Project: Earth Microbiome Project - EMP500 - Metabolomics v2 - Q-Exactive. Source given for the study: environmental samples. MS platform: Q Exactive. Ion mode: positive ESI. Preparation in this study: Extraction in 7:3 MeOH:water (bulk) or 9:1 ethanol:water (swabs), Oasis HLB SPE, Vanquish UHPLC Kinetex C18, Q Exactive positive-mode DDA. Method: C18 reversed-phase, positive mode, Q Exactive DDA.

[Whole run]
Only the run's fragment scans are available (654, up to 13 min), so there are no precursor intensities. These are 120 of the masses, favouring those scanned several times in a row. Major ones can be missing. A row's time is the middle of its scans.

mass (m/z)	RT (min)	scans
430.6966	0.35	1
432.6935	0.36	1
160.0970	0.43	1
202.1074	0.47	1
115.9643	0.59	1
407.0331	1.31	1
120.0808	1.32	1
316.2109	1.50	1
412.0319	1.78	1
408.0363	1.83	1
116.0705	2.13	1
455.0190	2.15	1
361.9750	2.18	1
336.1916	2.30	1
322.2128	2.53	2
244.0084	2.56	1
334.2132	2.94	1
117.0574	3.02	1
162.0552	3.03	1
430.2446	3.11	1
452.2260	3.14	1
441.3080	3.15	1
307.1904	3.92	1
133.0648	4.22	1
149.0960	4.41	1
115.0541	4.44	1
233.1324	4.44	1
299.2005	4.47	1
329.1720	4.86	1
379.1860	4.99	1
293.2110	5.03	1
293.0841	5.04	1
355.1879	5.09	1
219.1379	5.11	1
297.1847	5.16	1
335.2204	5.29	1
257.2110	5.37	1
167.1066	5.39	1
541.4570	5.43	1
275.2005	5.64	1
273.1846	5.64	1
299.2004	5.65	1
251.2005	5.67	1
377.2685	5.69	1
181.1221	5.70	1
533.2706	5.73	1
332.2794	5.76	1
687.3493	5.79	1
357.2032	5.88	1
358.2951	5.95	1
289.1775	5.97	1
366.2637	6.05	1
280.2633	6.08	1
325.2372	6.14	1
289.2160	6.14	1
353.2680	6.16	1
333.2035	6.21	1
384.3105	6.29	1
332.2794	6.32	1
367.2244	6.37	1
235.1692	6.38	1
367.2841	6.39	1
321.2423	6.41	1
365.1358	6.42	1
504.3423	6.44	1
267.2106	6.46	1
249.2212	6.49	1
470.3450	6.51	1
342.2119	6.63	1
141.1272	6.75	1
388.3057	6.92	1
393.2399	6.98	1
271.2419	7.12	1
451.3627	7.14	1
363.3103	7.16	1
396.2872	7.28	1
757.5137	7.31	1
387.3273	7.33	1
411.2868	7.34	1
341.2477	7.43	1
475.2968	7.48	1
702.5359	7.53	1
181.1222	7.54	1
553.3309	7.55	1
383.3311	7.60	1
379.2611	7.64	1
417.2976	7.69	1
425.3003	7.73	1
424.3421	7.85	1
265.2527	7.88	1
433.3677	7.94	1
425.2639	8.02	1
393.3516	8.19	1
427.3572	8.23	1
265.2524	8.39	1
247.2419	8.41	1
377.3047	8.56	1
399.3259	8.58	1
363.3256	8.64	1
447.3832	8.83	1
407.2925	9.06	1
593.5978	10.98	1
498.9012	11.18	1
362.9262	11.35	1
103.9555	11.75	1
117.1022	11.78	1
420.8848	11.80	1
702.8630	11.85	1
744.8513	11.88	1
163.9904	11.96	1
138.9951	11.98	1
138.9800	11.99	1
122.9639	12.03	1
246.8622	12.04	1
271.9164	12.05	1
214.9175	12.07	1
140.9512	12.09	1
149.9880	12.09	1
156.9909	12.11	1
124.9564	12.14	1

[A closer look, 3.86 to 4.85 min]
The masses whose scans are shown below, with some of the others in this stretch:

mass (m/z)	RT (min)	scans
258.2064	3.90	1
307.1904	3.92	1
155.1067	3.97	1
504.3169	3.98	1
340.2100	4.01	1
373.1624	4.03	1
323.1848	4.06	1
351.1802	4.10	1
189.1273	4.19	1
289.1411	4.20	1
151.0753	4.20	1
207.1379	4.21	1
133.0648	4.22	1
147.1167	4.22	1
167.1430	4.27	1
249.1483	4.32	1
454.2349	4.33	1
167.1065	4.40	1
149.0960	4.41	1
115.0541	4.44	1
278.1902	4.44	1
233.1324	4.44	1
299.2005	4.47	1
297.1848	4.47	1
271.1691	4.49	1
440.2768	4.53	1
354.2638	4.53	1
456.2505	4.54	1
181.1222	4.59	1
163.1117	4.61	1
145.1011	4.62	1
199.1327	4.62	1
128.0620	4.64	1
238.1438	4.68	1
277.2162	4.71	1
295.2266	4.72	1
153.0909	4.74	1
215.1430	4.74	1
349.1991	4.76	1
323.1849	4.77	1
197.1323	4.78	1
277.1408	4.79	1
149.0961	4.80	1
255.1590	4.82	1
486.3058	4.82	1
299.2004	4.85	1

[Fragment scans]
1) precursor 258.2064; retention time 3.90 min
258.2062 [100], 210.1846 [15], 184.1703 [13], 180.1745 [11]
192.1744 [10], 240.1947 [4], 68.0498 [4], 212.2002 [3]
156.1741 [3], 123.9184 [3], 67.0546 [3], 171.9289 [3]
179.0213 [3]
Ion formula C14H28NO3+; adduct and structure open.
Annotated peaks: 258.2062 = precursor; 212.2002 = C13H26NO+ (CH2O2 lost); 210.1846 = C13H24NO+ (CH4O2 lost); 192.1744 = C13H22N+; 184.1703 = C11H22NO+ (C3H6O2 lost); 180.1745 = C12H22N+ (C2H6O3 lost); 156.1741 = C10H22N+; 68.0498 = C4H6N+; 67.0546 = C5H7+

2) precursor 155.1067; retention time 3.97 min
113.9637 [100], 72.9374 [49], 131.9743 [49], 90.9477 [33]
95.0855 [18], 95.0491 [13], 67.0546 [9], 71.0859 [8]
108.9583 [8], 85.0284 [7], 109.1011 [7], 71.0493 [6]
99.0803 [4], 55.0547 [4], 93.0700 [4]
C9H15O2+; most likely C9H14O2 as [M+H]+. No structure assigned. Some main peaks are unassigned, so the spectrum may be mixed.

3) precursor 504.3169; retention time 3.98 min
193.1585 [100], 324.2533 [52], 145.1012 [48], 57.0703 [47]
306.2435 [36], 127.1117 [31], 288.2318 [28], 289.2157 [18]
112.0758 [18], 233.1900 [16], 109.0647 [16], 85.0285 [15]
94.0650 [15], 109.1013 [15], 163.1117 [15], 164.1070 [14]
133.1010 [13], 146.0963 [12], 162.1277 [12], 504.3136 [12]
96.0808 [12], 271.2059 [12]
C25H46NO9+; most likely C25H45NO9 as [M+H]+. No structure assigned.
Annotated peaks: 504.3136 = precursor; 324.2533 = C19H34NO3+; 306.2435 = C19H32NO2+; 271.2059 = C19H27O+; 233.1900 = C16H25O+; 193.1585 = C13H21O+; 164.1070 = C10H14NO+; 163.1117 = C11H15O+; 162.1277 = C11H16N+; 146.0963 = C10H12N+; 145.1012 = C11H13+; 133.1010 = C10H13+; 127.1117 = C8H15O+; 112.0758 = C6H10NO+; 109.1013 = C8H13+; 109.0647 = C7H9O+; 96.0808 = C6H10N+; 94.0650 = C6H8N+; 85.0285 = C4H5O2+; 57.0703 = C4H9+

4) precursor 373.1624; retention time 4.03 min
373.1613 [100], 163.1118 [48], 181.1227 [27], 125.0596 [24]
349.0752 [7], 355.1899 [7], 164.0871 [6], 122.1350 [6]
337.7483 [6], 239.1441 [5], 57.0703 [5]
Tentative composition C19H26NaO6+. This ion alone may not settle the call.
Annotated peaks: 373.1613 = precursor; 181.1227 = C11H17O2+; 163.1118 = C11H15O+; 125.0596 = C7H9O2+; 57.0703 = C4H9+

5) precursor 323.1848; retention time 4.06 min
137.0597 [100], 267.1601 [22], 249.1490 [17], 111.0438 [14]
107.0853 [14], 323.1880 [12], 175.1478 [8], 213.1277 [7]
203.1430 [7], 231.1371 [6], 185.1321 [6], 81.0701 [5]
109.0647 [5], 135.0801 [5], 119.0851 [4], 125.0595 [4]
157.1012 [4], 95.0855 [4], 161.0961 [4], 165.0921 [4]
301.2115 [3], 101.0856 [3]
C18H27O5+; most likely C18H26O5 as [M+H]+. No structure assigned.
Annotated peaks: 323.1880 = precursor; 249.1490 = C15H21O3+ (C3H6O2 lost); 231.1371 = C15H19O2+ (C3H8O3 lost); 213.1277 = C15H17O+; 203.1430 = C14H19O+; 185.1321 = C14H17+; 175.1478 = C13H19+; 137.0597 = C8H9O2+; 135.0801 = C9H11O+; 125.0595 = C7H9O2+; 119.0851 = C9H11+; 111.0438 = C6H7O2+; 109.0647 = C7H9O+; 107.0853 = C8H11+; 81.0701 = C6H9+

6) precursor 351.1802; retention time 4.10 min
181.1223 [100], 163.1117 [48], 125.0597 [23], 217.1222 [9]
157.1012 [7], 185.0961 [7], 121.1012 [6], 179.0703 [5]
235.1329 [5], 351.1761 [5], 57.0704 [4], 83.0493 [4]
Tentative composition C19H27O6+.
Ranked candidates for C19H26O6 [M+H]+: CC(=CC=C(O)C(=O)O)C(=O)CCC1C(=O)CCC2(C)C(O)CCC12, p=0.24; something else, p=0.76
Annotated peaks: 351.1761 = precursor; 235.1329 = C14H19O3+; 217.1222 = C14H17O2+; 185.0961 = C13H13O+; 181.1223 = C11H17O2+; 179.0703 = C10H11O3+; 163.1117 = C11H15O+; 157.1012 = C12H13+; 125.0597 = C7H9O2+; 121.1012 = C9H13+; 57.0704 = C4H9+

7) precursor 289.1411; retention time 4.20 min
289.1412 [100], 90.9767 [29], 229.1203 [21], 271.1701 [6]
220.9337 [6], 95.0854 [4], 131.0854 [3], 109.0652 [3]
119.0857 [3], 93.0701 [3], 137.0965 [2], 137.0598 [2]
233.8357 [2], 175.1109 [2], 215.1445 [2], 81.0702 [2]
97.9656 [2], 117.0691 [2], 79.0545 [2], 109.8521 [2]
Tentative composition C15H22NaO4+. This scan alone may not settle the call.

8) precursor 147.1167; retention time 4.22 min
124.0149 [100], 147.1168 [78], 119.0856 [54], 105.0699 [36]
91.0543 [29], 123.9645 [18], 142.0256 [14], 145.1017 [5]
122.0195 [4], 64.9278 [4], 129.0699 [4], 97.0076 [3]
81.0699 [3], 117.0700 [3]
Ion formula C11H15+; adduct and structure open. This scan alone may not settle the call.

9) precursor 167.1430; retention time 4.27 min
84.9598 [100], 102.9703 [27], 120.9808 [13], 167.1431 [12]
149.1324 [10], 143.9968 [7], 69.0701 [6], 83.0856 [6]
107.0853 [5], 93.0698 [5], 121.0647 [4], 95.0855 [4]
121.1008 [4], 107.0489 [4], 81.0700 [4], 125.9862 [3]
Ion formula C11H19O+; adduct and structure open. Some main peaks are unassigned, so the spectrum may be mixed.

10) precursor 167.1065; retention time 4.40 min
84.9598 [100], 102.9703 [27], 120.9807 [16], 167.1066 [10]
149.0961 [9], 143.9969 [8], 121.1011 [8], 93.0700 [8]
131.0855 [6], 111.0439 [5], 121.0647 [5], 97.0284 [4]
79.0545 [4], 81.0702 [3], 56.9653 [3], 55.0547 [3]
Tentative composition C10H15O2+. Some main peaks are unassigned, so the spectrum may be mixed.

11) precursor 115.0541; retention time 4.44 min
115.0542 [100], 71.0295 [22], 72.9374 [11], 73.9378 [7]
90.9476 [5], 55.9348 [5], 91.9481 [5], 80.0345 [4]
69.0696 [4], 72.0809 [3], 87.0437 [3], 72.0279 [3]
Reads as inorganic or metal-containing ion. This scan alone may not settle the call.

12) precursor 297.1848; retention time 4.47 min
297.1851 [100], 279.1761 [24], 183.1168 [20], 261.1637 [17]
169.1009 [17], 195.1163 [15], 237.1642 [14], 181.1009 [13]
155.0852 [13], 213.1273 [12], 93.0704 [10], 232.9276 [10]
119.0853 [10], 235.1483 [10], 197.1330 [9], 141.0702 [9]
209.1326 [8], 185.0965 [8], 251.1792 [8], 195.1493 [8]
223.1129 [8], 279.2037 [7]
Ion formula C20H25O2+; adduct and structure open.
Annotated peaks: 297.1851 = precursor; 261.1637 = C20H21+ (2 H2O lost); 251.1792 = C19H23+ (CH2O2 lost); 237.1642 = C18H21+ (C2H4O2 lost); 235.1483 = C18H19+ (C2H6O2 lost); 213.1273 = C15H17O+ (C5H8O lost); 209.1326 = C16H17+ (C4H8O2 lost); 197.1330 = C15H17+; 195.1163 = C15H15+; 185.0965 = C13H13O+; 183.1168 = C14H15+; 181.1009 = C14H13+; 169.1009 = C13H13+; 155.0852 = C12H11+; 141.0702 = C11H9+; 119.0853 = C9H11+; 93.0704 = C7H9+

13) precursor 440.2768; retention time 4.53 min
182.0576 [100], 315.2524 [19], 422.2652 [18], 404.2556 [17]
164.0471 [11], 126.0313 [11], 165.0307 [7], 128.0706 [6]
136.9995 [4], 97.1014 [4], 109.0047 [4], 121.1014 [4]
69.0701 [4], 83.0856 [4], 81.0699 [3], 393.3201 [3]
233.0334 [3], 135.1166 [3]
Tentative composition C25H39NNaO4+. This ion alone may not settle the call.
Annotated peaks: 422.2652 = C25H37NNaO3+ (H2O lost); 315.2524 = C18H35O4+; 182.0576 = C10H9NNaO+; 165.0307 = C10H6NaO+; 164.0471 = C10H7NNa+; 128.0706 = C6H10NO2+; 126.0313 = C7H5NNa+; 121.1014 = C9H13+; 97.1014 = C7H13+

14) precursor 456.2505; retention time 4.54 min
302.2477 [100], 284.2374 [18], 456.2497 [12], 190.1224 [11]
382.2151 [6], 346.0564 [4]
Tentative composition C23H39NO6P+. This ion alone may not settle the call.
Annotated peaks: 456.2497 = precursor; 382.2151 = C20H33NO4P+ (C3H6O2 lost); 302.2477 = C20H32NO+; 284.2374 = C20H30N+; 190.1224 = C12H16NO+

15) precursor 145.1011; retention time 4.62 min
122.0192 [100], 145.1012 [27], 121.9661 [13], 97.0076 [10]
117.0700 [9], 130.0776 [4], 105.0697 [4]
Ion formula C11H13+; adduct and structure open. This scan alone may not settle the call. Some main peaks are unassigned, so the spectrum may be mixed.

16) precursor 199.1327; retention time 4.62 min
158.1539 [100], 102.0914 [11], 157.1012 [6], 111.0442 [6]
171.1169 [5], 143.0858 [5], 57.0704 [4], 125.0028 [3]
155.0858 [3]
Ion formula C11H19O3+; adduct and structure open. This scan alone may not settle the call. Some main peaks are unassigned, so the spectrum may be mixed.

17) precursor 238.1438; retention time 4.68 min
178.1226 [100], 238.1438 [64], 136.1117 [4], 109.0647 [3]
C13H20NO3+; most likely C13H19NO3 as [M+H]+. No structure assigned.
Annotated peaks: 238.1438 = precursor; 178.1226 = C11H16NO+ (C2H4O2 lost)

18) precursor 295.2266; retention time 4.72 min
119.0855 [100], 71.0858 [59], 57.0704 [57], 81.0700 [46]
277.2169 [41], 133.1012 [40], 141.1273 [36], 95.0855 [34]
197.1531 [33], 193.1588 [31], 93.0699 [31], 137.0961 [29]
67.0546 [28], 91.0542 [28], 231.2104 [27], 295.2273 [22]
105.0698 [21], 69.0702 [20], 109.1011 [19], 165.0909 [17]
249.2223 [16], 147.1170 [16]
Level 3: related to the [M+H-H2O]+ ion of 8-hydroxy-8-(3-octyloxiran-2-yl)octanoic acid, CCCCCCCCC1OC1C(O)CCCCCCC(=O)O, with -H2 (-2.0157 Da). (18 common, 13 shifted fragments) That gives C18H31O3+. The scaffold is a hypothesis.
Annotated peaks: 295.2273 = precursor; 277.2169 = C18H29O2+ (H2O lost); 249.2223 = C17H29O+ (CH2O2 lost); 231.2104 = C17H27+ (CH2O2 + H2O lost); 147.1170 = C11H15+; 141.1273 = C9H17O+; 133.1012 = C10H13+; 119.0855 = C9H11+; 109.1011 = C8H13+; 105.0698 = C8H9+; 95.0855 = C7H11+; 93.0699 = C7H9+; 91.0542 = C7H7+; 81.0700 = C6H9+; 71.0858 = C5H11+; 69.0702 = C5H9+; 67.0546 = C5H7+; 57.0704 = C4H9+

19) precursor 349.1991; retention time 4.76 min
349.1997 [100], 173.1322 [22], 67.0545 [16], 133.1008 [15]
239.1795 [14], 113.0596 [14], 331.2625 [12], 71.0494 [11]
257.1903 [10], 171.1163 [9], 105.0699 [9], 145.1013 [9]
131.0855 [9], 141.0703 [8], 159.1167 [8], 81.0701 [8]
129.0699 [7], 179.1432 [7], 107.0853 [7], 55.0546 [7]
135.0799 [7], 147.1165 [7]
Tentative composition C18H30NaO5+. This ion alone may not settle the call.
Annotated peaks: 349.1997 = precursor; 257.1903 = C18H25O+; 179.1432 = C12H19O+; 173.1322 = C13H17+; 171.1163 = C13H15+; 159.1167 = C12H15+; 147.1165 = C11H15+; 145.1013 = C11H13+; 141.0703 = C11H9+; 135.0799 = C9H11O+; 133.1008 = C10H13+; 131.0855 = C10H11+; 129.0699 = C10H9+; 113.0596 = C6H9O2+; 107.0853 = C8H11+; 105.0699 = C8H9+; 81.0701 = C6H9+; 71.0494 = C4H7O+; 67.0545 = C5H7+; 55.0546 = C4H7+

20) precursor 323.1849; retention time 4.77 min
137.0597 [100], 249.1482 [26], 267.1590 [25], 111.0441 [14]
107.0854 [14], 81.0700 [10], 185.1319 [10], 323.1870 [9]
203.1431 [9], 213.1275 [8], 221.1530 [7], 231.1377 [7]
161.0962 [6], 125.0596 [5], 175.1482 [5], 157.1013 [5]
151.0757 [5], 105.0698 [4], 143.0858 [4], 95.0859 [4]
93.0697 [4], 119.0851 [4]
C18H27O5+; most likely C18H26O5 as [M+H]+. No structure assigned.
Annotated peaks: 323.1870 = precursor; 267.1590 = C15H23O4+ (C3H4O lost); 249.1482 = C15H21O3+ (C3H6O2 lost); 231.1377 = C15H19O2+ (C3H8O3 lost); 221.1530 = C14H21O2+; 213.1275 = C15H17O+; 203.1431 = C14H19O+; 185.1319 = C14H17+; 175.1482 = C13H19+; 161.0962 = C11H13O+; 157.1013 = C12H13+; 151.0757 = C9H11O2+; 143.0858 = C11H11+; 137.0597 = C8H9O2+; 125.0596 = C7H9O2+; 111.0441 = C6H7O2+; 107.0854 = C8H11+; 105.0698 = C8H9+; 81.0700 = C6H9+

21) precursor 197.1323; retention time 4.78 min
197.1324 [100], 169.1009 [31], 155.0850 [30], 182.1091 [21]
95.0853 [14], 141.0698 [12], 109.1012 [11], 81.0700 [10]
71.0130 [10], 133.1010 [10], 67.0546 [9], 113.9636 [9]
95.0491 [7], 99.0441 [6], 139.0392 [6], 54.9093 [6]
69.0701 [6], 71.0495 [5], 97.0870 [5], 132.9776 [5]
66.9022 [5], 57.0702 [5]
Ion formula C15H17+; adduct and structure open.
Annotated peaks: 197.1324 = precursor; 182.1091 = C14H14+•; 169.1009 = C13H13+ (C2H4 lost); 155.0850 = C12H11+ (C3H6 lost); 141.0698 = C11H9+ (C4H8 lost); 133.1010 = C10H13+ (C5H4 lost); 109.1012 = C8H13+ (C7H4 lost); 95.0853 = C7H11+; 81.0700 = C6H9+; 69.0701 = C5H9+; 67.0546 = C5H7+; 57.0702 = C4H9+

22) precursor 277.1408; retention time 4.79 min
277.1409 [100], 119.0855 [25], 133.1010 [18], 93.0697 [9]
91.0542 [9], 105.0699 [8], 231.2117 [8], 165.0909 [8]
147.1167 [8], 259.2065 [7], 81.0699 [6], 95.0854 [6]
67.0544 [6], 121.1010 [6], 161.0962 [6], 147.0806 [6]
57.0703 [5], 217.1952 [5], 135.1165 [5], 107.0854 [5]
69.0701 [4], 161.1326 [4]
C14H22NaO4+; most likely C14H22O4 as [M+Na]+. No structure assigned. This scan alone may not settle the call.
Annotated peaks: 277.1409 = precursor; 165.0909 = C10H13O2+; 161.1326 = C12H17+; 161.0962 = C11H13O+; 147.1167 = C11H15+; 147.0806 = C10H11O+; 135.1165 = C10H15+; 133.1010 = C10H13+; 121.1010 = C9H13+; 119.0855 = C9H11+; 107.0854 = C8H11+; 105.0699 = C8H9+; 95.0854 = C7H11+; 93.0697 = C7H9+; 91.0542 = C7H7+; 81.0699 = C6H9+; 69.0701 = C5H9+; 67.0544 = C5H7+; 57.0703 = C4H9+

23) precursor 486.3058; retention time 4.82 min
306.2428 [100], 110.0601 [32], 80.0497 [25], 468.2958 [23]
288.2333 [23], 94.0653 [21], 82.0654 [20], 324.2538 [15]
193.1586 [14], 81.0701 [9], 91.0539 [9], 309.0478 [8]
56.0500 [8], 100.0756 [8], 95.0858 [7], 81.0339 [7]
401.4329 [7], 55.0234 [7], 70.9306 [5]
Ion formula C25H44NO8+; adduct and structure open.
Annotated peaks: 468.2958 = C25H42NO7+ (H2O lost); 324.2538 = C19H34NO3+; 306.2428 = C19H32NO2+; 193.1586 = C13H21O+; 110.0601 = C6H8NO+; 100.0756 = C5H10NO+; 95.0858 = C7H11+; 94.0653 = C6H8N+; 91.0539 = C7H7+; 82.0654 = C5H8N+; 81.0701 = C6H9+; 81.0339 = C5H5O+; 80.0497 = C5H6N+; 56.0500 = C3H6N+

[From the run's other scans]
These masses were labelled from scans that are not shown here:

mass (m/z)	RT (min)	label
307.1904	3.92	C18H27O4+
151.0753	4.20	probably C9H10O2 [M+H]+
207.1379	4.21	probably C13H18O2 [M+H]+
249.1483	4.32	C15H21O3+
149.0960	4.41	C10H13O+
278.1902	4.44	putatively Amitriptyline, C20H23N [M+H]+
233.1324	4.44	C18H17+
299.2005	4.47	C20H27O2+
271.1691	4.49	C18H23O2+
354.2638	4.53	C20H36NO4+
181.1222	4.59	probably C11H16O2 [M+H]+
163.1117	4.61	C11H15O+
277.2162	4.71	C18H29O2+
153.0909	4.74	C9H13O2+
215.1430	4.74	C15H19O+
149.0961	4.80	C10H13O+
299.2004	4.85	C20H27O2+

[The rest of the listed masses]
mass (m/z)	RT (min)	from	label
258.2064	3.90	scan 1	C14H28NO3+
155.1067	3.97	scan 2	probably C9H14O2 [M+H]+ (the spectrum may be mixed)
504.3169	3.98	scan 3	probably C25H45NO9 [M+H]+
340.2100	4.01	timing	probably [M+NH4]+ of the molecule that gives 323.1848 (C18H26O5)
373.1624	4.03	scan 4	tentatively C19H26NaO6+
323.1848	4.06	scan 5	probably C18H26O5 [M+H]+
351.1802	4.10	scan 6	tentatively C19H27O6+
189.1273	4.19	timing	probably [M+H-H2O]+ of the molecule that gives 207.1379 (C13H18O2)
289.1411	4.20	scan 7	tentatively C15H22NaO4+
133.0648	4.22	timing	probably [M+H-H2O]+ of the molecule that gives 151.0753 (C9H10O2)
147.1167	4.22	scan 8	probably C11H15+
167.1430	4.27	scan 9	probably C11H19O+ (the spectrum may be mixed)
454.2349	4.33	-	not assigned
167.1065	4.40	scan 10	tentatively C10H15O2+ (the spectrum may be mixed)
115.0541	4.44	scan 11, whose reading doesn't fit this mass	not assigned
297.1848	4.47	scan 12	C20H25O2+
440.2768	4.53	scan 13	tentatively C25H39NNaO4+
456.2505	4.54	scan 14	tentatively C23H39NO6P+
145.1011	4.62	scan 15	probably C11H13+ (the spectrum may be mixed)
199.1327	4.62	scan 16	probably C11H19O3+ (the spectrum may be mixed)
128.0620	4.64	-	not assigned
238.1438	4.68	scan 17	probably C13H19NO3 [M+H]+
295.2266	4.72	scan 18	C18H31O3+
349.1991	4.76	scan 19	tentatively C18H30NaO5+
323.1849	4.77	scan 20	probably C18H26O5 [M+H]+
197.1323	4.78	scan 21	C15H17+
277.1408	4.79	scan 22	probably C14H22O4 [M+Na]+
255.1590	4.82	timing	probably [M+H]+ of the molecule that gives 277.1408 (C14H22O4)
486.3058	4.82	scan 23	C25H44NO8+

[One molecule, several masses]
- At 4.06 min, 2 masses probably come from one molecule, C18H26O5: 323.1848 [M+H]+ and 340.2100 [M+NH4]+.
- At 4.20 min, 2 masses probably come from one molecule, C9H10O2: 151.0753 [M+H]+ and 133.0648 [M+H-H2O]+.
- At 4.21 min, 2 masses probably come from one molecule, C13H18O2: 207.1379 [M+H]+ and 189.1273 [M+H-H2O]+.
- At 4.79 min, 2 masses probably come from one molecule, C14H22O4: 277.1408 [M+Na]+ and 255.1590 [M+H]+.